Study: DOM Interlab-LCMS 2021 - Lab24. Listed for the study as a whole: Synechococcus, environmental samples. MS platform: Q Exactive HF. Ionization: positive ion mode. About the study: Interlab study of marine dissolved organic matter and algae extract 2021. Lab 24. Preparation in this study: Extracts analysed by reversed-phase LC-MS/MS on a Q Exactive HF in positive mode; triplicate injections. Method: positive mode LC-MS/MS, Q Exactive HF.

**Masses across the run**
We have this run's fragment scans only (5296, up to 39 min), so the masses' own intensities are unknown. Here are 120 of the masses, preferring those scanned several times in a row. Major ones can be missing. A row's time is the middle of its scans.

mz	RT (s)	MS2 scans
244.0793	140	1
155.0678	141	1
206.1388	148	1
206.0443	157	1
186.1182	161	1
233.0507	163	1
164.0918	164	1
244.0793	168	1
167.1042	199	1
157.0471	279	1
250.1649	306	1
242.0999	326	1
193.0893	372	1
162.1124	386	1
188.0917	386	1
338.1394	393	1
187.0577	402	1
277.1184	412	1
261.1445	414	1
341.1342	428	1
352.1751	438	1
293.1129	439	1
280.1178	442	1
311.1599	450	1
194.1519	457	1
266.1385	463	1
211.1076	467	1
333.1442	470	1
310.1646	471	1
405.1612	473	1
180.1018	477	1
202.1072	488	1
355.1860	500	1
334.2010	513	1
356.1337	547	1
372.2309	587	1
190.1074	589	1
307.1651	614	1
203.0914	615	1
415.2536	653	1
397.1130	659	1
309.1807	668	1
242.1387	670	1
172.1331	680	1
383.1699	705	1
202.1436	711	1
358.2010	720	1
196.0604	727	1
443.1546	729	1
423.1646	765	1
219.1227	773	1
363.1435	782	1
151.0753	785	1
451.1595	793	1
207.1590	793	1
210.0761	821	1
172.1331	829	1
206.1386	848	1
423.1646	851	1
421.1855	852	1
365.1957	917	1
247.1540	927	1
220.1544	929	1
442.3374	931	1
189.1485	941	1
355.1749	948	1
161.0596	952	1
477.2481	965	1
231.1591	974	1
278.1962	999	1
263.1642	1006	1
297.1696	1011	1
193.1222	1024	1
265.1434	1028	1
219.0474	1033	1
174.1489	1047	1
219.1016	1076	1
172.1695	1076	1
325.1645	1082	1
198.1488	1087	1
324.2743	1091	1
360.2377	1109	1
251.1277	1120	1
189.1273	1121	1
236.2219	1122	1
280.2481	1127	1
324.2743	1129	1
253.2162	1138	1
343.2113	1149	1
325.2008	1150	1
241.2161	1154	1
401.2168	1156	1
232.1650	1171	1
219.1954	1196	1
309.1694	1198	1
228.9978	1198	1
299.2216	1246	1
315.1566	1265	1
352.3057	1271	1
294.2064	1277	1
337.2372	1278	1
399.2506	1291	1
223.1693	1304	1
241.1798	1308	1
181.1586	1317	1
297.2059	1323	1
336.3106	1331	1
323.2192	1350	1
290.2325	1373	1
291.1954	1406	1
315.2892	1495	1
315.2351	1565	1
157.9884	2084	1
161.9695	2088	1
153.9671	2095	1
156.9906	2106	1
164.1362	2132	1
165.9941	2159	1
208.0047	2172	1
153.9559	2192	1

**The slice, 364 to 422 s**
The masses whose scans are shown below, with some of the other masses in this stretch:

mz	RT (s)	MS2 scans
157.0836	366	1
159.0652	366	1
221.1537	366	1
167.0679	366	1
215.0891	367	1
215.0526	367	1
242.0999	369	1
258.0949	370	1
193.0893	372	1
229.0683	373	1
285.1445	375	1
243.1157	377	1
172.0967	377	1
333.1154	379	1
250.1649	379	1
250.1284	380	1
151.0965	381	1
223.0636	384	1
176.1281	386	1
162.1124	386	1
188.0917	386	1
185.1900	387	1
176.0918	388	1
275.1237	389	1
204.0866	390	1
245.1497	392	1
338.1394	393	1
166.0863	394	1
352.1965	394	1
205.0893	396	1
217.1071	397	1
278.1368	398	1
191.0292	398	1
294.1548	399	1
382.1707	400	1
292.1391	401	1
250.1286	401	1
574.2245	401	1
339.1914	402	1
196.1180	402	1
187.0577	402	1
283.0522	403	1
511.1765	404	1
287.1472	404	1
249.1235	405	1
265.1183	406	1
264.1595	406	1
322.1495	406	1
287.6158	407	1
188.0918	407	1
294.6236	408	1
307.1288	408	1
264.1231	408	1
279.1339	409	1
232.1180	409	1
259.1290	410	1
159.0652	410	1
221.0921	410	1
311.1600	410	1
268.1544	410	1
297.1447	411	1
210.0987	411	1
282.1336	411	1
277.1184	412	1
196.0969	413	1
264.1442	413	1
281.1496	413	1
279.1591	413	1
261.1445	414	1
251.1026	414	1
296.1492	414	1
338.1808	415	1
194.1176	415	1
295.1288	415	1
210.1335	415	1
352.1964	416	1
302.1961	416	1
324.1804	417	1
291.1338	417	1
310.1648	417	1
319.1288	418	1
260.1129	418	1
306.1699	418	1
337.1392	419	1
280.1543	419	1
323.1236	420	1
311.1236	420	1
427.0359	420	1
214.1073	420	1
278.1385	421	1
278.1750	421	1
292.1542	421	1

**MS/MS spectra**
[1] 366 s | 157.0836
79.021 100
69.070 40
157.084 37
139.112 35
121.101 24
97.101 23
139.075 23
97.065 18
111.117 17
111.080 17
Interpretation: Likely formula C6H14O3 ([M+Na]+, ion C6H14NaO3+). Some main peaks are unassigned, so the spectrum may be mixed.

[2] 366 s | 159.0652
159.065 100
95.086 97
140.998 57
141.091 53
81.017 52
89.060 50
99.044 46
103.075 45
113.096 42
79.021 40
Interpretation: Likely formula C7H10O4 ([M+H]+, ion C7H11O4+).

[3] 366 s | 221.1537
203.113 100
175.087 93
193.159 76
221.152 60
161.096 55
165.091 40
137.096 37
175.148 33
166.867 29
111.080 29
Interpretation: Likely formula C14H20O2 ([M+H]+, ion C14H21O2+).

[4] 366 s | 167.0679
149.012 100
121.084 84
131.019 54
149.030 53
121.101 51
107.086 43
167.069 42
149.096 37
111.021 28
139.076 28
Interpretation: Ion formula probably C7H12NaO3+. This ion alone may not settle the call.

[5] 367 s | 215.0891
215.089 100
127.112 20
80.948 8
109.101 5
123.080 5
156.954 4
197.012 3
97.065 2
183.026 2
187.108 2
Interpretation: Likely formula C8H16O5 ([M+Na]+, ion C8H16NaO5+). This scan alone may not settle the call.
Assigned peaks: 215.089 C8H16NaO5+ precursor; 123.080 C8H11O+; 97.065 C6H9O+

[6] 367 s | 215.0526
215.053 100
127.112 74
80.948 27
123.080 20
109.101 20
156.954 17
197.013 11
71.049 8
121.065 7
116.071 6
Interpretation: Ion formula probably C7H12NaO6+.

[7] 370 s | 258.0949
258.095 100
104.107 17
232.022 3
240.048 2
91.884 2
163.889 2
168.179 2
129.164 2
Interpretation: [M+Na]+ of C9H17NO6; a weak lead is Methyl 2-acetamido-2-deoxy-glucopyranoside, COC1OC(CO)C(O)C(O)C1NC(C)=O or something close to it. Class: Organooxygen compounds. This ion alone may not settle the call.
Assigned peaks: 258.095 C9H17NNaO6+ precursor; 104.107 C5H14NO+

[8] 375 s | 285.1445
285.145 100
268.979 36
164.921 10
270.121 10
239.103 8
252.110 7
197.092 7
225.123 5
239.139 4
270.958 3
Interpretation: Ion formula probably C13H21N2O5+.

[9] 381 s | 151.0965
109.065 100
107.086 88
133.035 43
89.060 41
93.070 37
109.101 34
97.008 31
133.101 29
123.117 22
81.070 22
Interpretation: Likely formula C6H14O4 ([M+H]+, ion C6H15O4+). Some main peaks are unassigned, so the spectrum may be mixed.

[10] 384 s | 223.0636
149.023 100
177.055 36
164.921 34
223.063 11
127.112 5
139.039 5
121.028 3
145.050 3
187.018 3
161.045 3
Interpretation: Reads as calcium adduct ion (CaC10H15O3+).

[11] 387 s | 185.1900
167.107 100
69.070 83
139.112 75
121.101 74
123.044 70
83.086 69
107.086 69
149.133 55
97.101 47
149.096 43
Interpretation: Likely formula C12H24O ([M+H]+, ion C12H25O+).

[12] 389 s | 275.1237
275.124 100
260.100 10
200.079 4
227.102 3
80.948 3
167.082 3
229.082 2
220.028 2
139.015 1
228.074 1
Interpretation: Likely formula C11H18N2O6 ([M+H]+, ion C11H19N2O6+). Class: Carboxylic acids and derivatives.
Assigned peaks: 275.124 C11H19N2O6+ precursor; 260.100 C10H16N2O6+•; 229.082 C9H13N2O5+ (loss of C2H6O); 228.074 C9H12N2O5+•; 227.102 C10H15N2O4+ (loss of CH4O2); 200.079 C8H12N2O4+•; 167.082 C8H11N2O2+

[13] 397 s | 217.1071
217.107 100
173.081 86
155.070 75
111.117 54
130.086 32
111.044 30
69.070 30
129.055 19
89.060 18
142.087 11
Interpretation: Likely formula C10H16O5 ([M+H]+, ion C10H17O5+).
Chance of each structure: Lactone G (AA-DEG), O=C1CCCCC(=O)OCCOCCO1 as [M+H]+ 0.47; bis(2-hydroxyethyl) hexanedioate, O=C(CCCCC(=O)OCCO)OCCO as [M+H-H2O]+ 0.08; something else 0.45
Assigned peaks: 217.107 C10H17O5+ precursor; 173.081 C8H13O4+ (loss of C2H4O); 155.070 C8H11O3+ (loss of C2H6O2); 129.055 C6H9O3+ (loss of C4H8O2); 111.117 C8H15+; 111.044 C6H7O2+; 89.060 C4H9O2+; 69.070 C5H9+

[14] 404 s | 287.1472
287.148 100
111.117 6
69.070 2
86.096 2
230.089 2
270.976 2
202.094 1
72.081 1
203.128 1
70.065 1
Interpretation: Low-mass fragments fit 111.117 C8H15+, 86.096 C5H12N+, 72.081 C4H10N+, 70.065 C4H8N+, 69.070 C5H9+. Possible markers: 86.096 (leucine or isoleucine immonium), 70.065 (proline immonium).

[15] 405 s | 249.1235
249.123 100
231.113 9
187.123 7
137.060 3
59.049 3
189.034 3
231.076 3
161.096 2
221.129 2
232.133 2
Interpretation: Ion formula probably C13H17N2O3+.
Chance of each structure for C13H16N2O3 [M+H]+: CC(O)C(NCc1c[nH]c2ccccc12)C(=O)O 0.07; CC1CC2NC(C(=O)O)C=C2C23C(=O)C2CNC13 0.03; something else 0.90
Assigned peaks: 249.123 C13H17N2O3+ precursor; 231.113 C13H15N2O2+ (loss of H2O); 221.129 C12H17N2O2+ (loss of CO); 187.123 C12H15N2+ (loss of CH2O3); 161.096 C11H13O+ (loss of C2H4N2O2); 137.060 C8H9O2+; 59.049 C3H7O+

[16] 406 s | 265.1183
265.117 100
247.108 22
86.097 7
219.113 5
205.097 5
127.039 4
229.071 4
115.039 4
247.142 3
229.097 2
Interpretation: Composition C13H17N2O4+; not identified further.
Assigned peaks: 265.117 C13H17N2O4+ precursor; 247.108 C13H15N2O3+ (loss of H2O); 229.097 C13H13N2O2+ (loss of 2 H2O); 219.113 C12H15N2O2+ (loss of CH2O2); 205.097 C11H13N2O2+ (loss of C2H4O2); 127.039 C6H7O3+; 115.039 C5H7O3+; 86.097 C5H12N+

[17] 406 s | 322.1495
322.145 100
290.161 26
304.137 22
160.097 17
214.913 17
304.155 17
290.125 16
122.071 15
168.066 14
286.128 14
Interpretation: Ion formula probably C13H24NO8+. This spectrum alone may not be enough to confirm it.
Assigned peaks: 286.128 C13H20NO6+ (loss of 2 H2O); 168.066 C8H10NO3+; 160.097 C7H14NO3+

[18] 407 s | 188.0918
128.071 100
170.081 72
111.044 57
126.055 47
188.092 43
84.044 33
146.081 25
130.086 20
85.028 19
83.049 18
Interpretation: Composition C8H14NO4+; not identified further. Class: Organooxygen compounds.
Assigned peaks: 188.092 C8H14NO4+ precursor; 170.081 C8H12NO3+ (loss of H2O); 146.081 C6H12NO3+ (loss of C2H2O); 130.086 C6H12NO2+ (loss of C2H2O2); 128.071 C6H10NO2+ (loss of C2H4O2); 126.055 C6H8NO2+ (loss of C2H6O2); 111.044 C6H7O2+ (loss of C2H7NO2); 85.028 C4H5O2+; 84.044 C4H6NO+; 83.049 C5H7O+

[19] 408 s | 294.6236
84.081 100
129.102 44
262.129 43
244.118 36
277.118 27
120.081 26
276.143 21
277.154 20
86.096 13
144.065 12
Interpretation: Low-mass fragments fit 86.096 C5H12N+, 84.081 C5H10N+. Possible markers: 84.081 (lysine or pipecolate immonium).

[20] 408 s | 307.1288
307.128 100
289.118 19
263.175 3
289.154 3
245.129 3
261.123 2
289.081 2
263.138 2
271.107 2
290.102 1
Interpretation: Composition C15H19N2O5+; not identified further.
Assigned peaks: 307.128 C15H19N2O5+ precursor; 290.102 C15H16NO5+ (loss of NH3); 289.118 C15H17N2O4+ (loss of H2O); 271.107 C15H15N2O3+ (loss of 2 H2O); 263.138 C14H19N2O3+ (loss of CO2); 261.123 C14H17N2O3+ (loss of CH2O2); 245.129 C14H17N2O2+ (loss of CH2O3)

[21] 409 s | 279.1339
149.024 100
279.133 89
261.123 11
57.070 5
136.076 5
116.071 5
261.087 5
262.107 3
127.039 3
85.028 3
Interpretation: Composition C14H19N2O4+; not identified further.
Assigned peaks: 279.133 C14H19N2O4+ precursor; 261.123 C14H17N2O3+ (loss of H2O); 149.024 C8H5O3+; 136.076 C8H10NO+; 116.071 C5H10NO2+; 57.070 C4H9+

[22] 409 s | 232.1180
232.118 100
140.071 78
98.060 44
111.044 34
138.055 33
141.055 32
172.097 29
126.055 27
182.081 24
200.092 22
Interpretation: Composition C10H18NO5+; not identified further.
Assigned peaks: 232.118 C10H18NO5+ precursor; 200.092 C9H14NO4+ (loss of CH4O); 182.081 C9H12NO3+; 172.097 C8H14NO3+ (loss of C2H4O2); 141.055 C7H9O3+ (loss of C3H9NO2); 140.071 C7H10NO2+ (loss of C3H8O3); 138.055 C7H8NO2+; 126.055 C6H8NO2+; 111.044 C6H7O2+; 98.060 C5H8NO+

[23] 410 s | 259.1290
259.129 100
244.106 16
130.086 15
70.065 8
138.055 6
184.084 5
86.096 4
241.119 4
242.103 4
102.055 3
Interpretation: Likely formula C11H18N2O5 ([M+H]+, ion C11H19N2O5+). Class: Carboxylic acids and derivatives.
Assigned peaks: 259.129 C11H19N2O5+ precursor; 244.106 C10H16N2O5+•; 242.103 C11H16NO5+ (loss of NH3); 241.119 C11H17N2O4+ (loss of H2O); 184.084 C8H12N2O3+•; 138.055 C7H8NO2+; 130.086 C6H12NO2+; 102.055 C4H8NO2+; 86.096 C5H12N+; 70.065 C4H8N+

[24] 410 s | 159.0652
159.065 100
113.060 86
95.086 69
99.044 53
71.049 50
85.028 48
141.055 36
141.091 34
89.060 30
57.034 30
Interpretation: Composition C7H11O4+; not identified further.
Assigned peaks: 159.065 C7H11O4+ precursor; 141.055 C7H9O3+ (loss of H2O); 113.060 C6H9O2+ (loss of CH2O2); 99.044 C5H7O2+ (loss of C2H4O2); 89.060 C4H9O2+ (loss of C3H2O2); 85.028 C4H5O2+ (loss of C3H6O2); 71.049 C4H7O+ (loss of C3H4O3); 57.034 C3H5O+

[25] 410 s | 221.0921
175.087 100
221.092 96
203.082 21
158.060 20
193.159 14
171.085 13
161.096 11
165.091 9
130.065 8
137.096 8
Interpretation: Likely formula C11H12N2O3 ([M+H]+, ion C11H13N2O3+).
Chance of each structure for C11H12N2O3 [M+H]+: Oxindolylalanine, NC(CC1C(=O)Nc2ccccc21)C(=O)O 0.47; something else 0.53
Assigned peaks: 221.092 C11H13N2O3+ precursor; 203.082 C11H11N2O2+ (loss of H2O); 175.087 C10H11N2O+ (loss of CH2O2); 165.091 C10H13O2+ (loss of CN2O); 158.060 C10H8NO+ (loss of CH5NO2); 137.096 C9H13O+ (loss of C2N2O2); 130.065 C9H8N+ (loss of C2H5NO3)

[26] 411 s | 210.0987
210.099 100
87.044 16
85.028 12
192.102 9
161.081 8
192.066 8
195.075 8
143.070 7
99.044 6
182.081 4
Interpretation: Likely formula C8H11N5O2 ([M+H]+, ion C8H12N5O2+).
Assigned peaks: 210.099 C8H12N5O2+ precursor; 195.075 C7H9N5O2+•; 99.044 C5H7O2+; 87.044 C4H7O2+; 85.028 C4H5O2+

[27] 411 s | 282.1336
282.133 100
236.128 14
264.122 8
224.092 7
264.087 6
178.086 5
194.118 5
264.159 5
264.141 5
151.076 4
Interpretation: Likely formula C14H19NO5 ([M+H]+, ion C14H20NO5+).
Assigned peaks: 282.133 C14H20NO5+ precursor; 236.128 C13H18NO3+ (loss of CH2O2); 224.092 C11H14NO4+ (loss of C3H6O); 194.118 C11H16NO2+ (loss of C3H4O3); 178.086 C10H12NO2+; 151.076 C9H11O2+

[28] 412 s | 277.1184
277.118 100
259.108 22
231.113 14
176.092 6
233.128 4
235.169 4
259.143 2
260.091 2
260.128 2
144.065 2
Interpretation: Composition C14H17N2O4+; not identified further.
Assigned peaks: 277.118 C14H17N2O4+ precursor; 260.091 C14H14NO4+ (loss of NH3); 259.108 C14H15N2O3+ (loss of H2O); 233.128 C13H17N2O2+ (loss of CO2); 231.113 C13H15N2O2+ (loss of CH2O2); 144.065 C6H10NO3+

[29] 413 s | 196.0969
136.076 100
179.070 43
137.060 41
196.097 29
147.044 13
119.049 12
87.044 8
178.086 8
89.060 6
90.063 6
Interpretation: Level 2: Tyrosine methyl ester | C10H13NO3 | [M+H]+ | COC(=O)C(N)Cc1ccc(O)cc1. (Organic acids and derivatives > Carboxylic acids and derivatives).
Assigned peaks: 196.097 C10H14NO3+ precursor; 179.070 C10H11O3+ (loss of NH3); 147.044 C9H7O2+; 137.060 C8H9O2+ (loss of C2H5NO); 136.076 C8H10NO+ tyrosine immonium; 119.049 C8H7O+ (loss of C2H7NO2)

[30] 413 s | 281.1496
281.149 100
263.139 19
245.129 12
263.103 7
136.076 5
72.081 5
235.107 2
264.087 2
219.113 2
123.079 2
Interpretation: Composition C14H21N2O4+; not identified further.
Assigned peaks: 281.149 C14H21N2O4+ precursor; 263.139 C14H19N2O3+ (loss of H2O); 245.129 C14H17N2O2+ (loss of 2 H2O); 235.107 C12H15N2O3+ (loss of C2H6O); 219.113 C12H15N2O2+ (loss of C2H6O2); 136.076 C8H10NO+; 72.081 C4H10N+

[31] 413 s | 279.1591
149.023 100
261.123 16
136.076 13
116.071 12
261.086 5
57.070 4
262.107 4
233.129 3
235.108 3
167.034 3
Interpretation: Likely formula C16H22O4 ([M+H]+, ion C16H23O4+). Class: Benzene and substituted derivatives.
Chance of each structure for C16H22O4 [M+H]+: Dibutyl phthalate, CCCCOC(=O)c1ccccc1C(=O)OCCCC 0.32; Octyl hydrogen phthalate, CCCCCCCCOC(=O)c1ccccc1C(=O)O 0.07; Diisobutyl phthalate, CC(C)COC(=O)c1ccccc1C(=O)OCC(C)C 0.05; Butyl isobutyl phthalate, CCCCOC(=O)c1ccccc1C(=O)OCC(C)C 0.03; something else 0.53
Assigned peaks: 149.023 C8H5O3+; 57.070 C4H9+

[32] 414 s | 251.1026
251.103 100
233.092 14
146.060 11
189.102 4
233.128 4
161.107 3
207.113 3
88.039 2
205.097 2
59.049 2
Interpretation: Composition C12H15N2O4+; not identified further.
Assigned peaks: 251.103 C12H15N2O4+ precursor; 233.092 C12H13N2O3+ (loss of H2O); 207.113 C11H15N2O2+ (loss of CO2); 205.097 C11H13N2O2+ (loss of CH2O2); 189.102 C11H13N2O+ (loss of CH2O3); 161.107 C10H13N2+ (loss of C2H2O4); 146.060 C9H8NO+; 88.039 C3H6NO2+; 59.049 C3H7O+

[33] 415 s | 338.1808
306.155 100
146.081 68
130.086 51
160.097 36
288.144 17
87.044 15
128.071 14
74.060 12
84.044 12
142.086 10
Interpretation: Likely formula C14H27NO8 ([M+H]+, ion C14H28NO8+). Class: Organooxygen compounds.
Assigned peaks: 306.155 C13H24NO7+ (loss of CH4O); 288.144 C13H22NO6+; 160.097 C7H14NO3+; 146.081 C6H12NO3+; 142.086 C7H12NO2+; 130.086 C6H12NO2+; 128.071 C6H10NO2+; 87.044 C4H7O2+; 84.044 C4H6NO+; 74.060 C3H8NO+

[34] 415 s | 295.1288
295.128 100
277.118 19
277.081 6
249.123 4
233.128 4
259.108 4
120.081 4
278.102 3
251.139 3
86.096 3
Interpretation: Composition C14H19N2O5+; not identified further.
Assigned peaks: 295.128 C14H19N2O5+ precursor; 278.102 C14H16NO5+ (loss of NH3); 277.118 C14H17N2O4+ (loss of H2O); 259.108 C14H15N2O3+ (loss of 2 H2O); 251.139 C13H19N2O3+ (loss of CO2); 249.123 C13H17N2O3+ (loss of CH2O2); 233.128 C13H17N2O2+ (loss of CH2O3); 120.081 C8H10N+; 86.096 C5H12N+

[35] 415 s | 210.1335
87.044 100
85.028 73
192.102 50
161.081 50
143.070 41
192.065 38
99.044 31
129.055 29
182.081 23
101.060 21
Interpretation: Likely formula C8H16O5 ([M+NH4]+, ion C8H20NO5+). Class: Organooxygen compounds.
Assigned peaks: 161.081 C7H13O4+; 143.070 C7H11O3+; 129.055 C6H9O3+; 101.060 C5H9O2+; 99.044 C5H7O2+; 87.044 C4H7O2+; 85.028 C4H5O2+

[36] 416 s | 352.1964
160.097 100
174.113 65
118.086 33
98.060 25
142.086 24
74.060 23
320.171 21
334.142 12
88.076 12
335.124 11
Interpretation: Likely formula C15H29NO8 ([M+H]+, ion C15H30NO8+).
Assigned peaks: 320.171 C14H26NO7+ (loss of CH4O); 174.113 C8H16NO3+; 160.097 C7H14NO3+; 142.086 C7H12NO2+; 118.086 C5H12NO2+; 98.060 C5H8NO+; 88.076 C4H10NO+; 74.060 C3H8NO+

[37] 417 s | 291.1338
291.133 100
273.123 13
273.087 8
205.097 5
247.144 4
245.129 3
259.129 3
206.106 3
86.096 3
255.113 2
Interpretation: Composition C15H19N2O4+; not identified further.
Assigned peaks: 291.133 C15H19N2O4+ precursor; 273.123 C15H17N2O3+ (loss of H2O); 255.113 C15H15N2O2+ (loss of 2 H2O); 247.144 C14H19N2O2+ (loss of CO2); 245.129 C14H17N2O2+ (loss of CH2O2); 206.106 C11H14N2O2+•; 205.097 C11H13N2O2+ (loss of C4H6O2); 86.096 C5H12N+

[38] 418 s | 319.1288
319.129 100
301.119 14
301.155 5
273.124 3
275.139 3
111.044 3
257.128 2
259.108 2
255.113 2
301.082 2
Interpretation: Composition C16H19N2O5+; not identified further.
Assigned peaks: 319.129 C16H19N2O5+ precursor; 301.119 C16H17N2O4+ (loss of H2O); 275.139 C15H19N2O3+ (loss of CO2); 273.124 C15H17N2O3+ (loss of CH2O2); 259.108 C14H15N2O3+ (loss of C2H4O2); 257.128 C15H17N2O2+ (loss of CH2O3); 255.113 C15H15N2O2+ (loss of CH2O2 + H2O); 111.044 C6H7O2+

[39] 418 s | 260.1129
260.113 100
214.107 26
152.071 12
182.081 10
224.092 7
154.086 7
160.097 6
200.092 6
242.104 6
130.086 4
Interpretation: Composition C11H18NO6+; not identified further. Class: Carboxylic acids and derivatives.
Assigned peaks: 260.113 C11H18NO6+ precursor; 224.092 C11H14NO4+ (loss of 2 H2O); 214.107 C10H16NO4+ (loss of CH2O2); 200.092 C9H14NO4+ (loss of C2H4O2); 182.081 C9H12NO3+ (loss of C2H6O3); 160.097 C7H14NO3+; 154.086 C8H12NO2+; 152.071 C8H10NO2+; 130.086 C6H12NO2+

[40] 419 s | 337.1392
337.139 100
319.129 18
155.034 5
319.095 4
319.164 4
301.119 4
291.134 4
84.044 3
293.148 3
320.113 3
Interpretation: Likely formula C16H20N2O6 ([M+H]+, ion C16H21N2O6+).
Assigned peaks: 337.139 C16H21N2O6+ precursor; 320.113 C16H18NO6+ (loss of NH3); 319.129 C16H19N2O5+ (loss of H2O); 301.119 C16H17N2O4+ (loss of 2 H2O); 291.134 C15H19N2O4+ (loss of CH2O2); 155.034 C7H7O4+; 84.044 C4H6NO+

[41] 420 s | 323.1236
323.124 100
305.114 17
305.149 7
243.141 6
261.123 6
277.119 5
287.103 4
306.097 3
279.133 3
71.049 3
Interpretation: Composition C15H19N2O6+; not identified further.
Assigned peaks: 323.124 C15H19N2O6+ precursor; 306.097 C15H16NO6+ (loss of NH3); 305.114 C15H17N2O5+ (loss of H2O); 287.103 C15H15N2O4+ (loss of 2 H2O); 279.133 C14H19N2O4+ (loss of CO2); 277.119 C14H17N2O4+ (loss of CH2O2); 261.123 C14H17N2O3+ (loss of CH2O3); 71.049 C4H7O+

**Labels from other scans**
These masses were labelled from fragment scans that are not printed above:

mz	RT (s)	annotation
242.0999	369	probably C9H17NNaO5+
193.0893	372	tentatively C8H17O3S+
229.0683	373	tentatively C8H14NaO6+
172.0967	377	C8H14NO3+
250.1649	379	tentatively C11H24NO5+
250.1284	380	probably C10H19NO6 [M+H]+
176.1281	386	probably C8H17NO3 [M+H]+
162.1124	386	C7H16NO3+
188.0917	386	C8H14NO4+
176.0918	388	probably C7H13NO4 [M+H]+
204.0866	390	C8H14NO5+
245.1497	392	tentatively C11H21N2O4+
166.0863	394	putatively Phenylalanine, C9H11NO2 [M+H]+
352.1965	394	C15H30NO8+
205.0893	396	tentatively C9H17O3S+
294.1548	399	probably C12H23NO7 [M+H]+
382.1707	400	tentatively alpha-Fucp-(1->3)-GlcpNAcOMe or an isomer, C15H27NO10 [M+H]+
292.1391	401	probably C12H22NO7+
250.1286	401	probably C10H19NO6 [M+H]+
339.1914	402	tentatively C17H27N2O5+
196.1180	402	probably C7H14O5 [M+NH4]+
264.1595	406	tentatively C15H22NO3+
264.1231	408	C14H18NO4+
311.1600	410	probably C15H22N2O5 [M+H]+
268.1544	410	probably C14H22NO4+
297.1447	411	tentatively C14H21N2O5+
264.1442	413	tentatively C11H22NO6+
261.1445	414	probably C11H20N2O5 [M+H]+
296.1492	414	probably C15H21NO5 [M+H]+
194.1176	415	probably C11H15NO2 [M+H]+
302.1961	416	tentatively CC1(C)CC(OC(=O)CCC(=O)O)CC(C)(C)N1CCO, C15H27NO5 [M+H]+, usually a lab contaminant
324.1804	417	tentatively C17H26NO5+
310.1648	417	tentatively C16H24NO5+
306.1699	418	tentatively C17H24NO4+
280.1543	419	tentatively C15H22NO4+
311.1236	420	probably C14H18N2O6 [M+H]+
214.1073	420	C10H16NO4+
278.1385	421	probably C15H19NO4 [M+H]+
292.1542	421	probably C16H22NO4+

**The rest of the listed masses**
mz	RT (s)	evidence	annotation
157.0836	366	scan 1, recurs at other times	probably C6H14O3 [M+Na]+ (the spectrum may be mixed) (perhaps background, or a peak's tail)
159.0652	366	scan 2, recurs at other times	probably C7H10O4 [M+H]+ (perhaps background, or a peak's tail)
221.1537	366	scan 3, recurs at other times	probably C14H20O2 [M+H]+ (perhaps background, or a peak's tail)
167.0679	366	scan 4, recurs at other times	tentatively C7H12NaO3+ (perhaps background, or a peak's tail)
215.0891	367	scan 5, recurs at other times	probably C8H16O5 [M+Na]+ (perhaps background, or a peak's tail)
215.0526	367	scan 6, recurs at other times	tentatively C7H12NaO6+ (perhaps background, or a peak's tail)
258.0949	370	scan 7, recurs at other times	tentatively Methyl 2-acetamido-2-deoxy-glucopyranoside or an isomer, C9H17NO6 [M+Na]+ (perhaps background, or a peak's tail)
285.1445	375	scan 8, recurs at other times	tentatively C13H21N2O5+ (perhaps background, or a peak's tail)
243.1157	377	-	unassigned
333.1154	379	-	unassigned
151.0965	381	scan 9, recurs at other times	probably C6H14O4 [M+H]+ (the spectrum may be mixed) (perhaps background, or a peak's tail)
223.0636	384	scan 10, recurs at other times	probably a calcium adduct ion (perhaps background, or a peak's tail)
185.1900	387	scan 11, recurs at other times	probably C12H24O [M+H]+ (perhaps background, or a peak's tail)
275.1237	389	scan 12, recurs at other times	probably C11H18N2O6 [M+H]+ (perhaps background, or a peak's tail)
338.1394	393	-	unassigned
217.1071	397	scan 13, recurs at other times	probably C10H16O5 [M+H]+ (perhaps background, or a peak's tail)
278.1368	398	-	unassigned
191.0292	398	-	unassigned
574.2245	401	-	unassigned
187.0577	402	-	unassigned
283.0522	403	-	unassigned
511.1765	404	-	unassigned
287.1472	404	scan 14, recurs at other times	unassigned (perhaps background, or a peak's tail)
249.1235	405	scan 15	tentatively C13H17N2O3+
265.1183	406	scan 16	C13H17N2O4+
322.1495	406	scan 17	tentatively C13H24NO8+
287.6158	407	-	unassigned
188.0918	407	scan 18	C8H14NO4+
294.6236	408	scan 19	unassigned
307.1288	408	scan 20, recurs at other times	C15H19N2O5+ (perhaps background, or a peak's tail)
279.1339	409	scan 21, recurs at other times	C14H19N2O4+ (perhaps background, or a peak's tail)
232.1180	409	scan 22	C10H18NO5+
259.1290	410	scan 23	probably C11H18N2O5 [M+H]+
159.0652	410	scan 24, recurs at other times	C7H11O4+ (perhaps background, or a peak's tail)
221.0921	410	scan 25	probably C11H12N2O3 [M+H]+
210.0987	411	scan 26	probably C8H11N5O2 [M+H]+
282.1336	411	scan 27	probably C14H19NO5 [M+H]+
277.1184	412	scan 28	C14H17N2O4+
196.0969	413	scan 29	putatively Tyrosine methyl ester, C10H13NO3 [M+H]+
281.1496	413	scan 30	C14H21N2O4+
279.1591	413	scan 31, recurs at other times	probably C16H22O4 [M+H]+ (perhaps background, or a peak's tail)
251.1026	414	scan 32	C12H15N2O4+
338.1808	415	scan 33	probably C14H27NO8 [M+H]+
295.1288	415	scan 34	C14H19N2O5+
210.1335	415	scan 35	probably C8H16O5 [M+NH4]+
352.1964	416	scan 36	probably C15H29NO8 [M+H]+
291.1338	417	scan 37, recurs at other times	C15H19N2O4+ (perhaps background, or a peak's tail)
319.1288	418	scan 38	C16H19N2O5+
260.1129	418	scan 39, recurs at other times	C11H18NO6+ (perhaps background, or a peak's tail)
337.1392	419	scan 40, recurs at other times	probably C16H20N2O6 [M+H]+ (perhaps background, or a peak's tail)
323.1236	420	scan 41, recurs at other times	C15H19N2O6+ (perhaps background, or a peak's tail)
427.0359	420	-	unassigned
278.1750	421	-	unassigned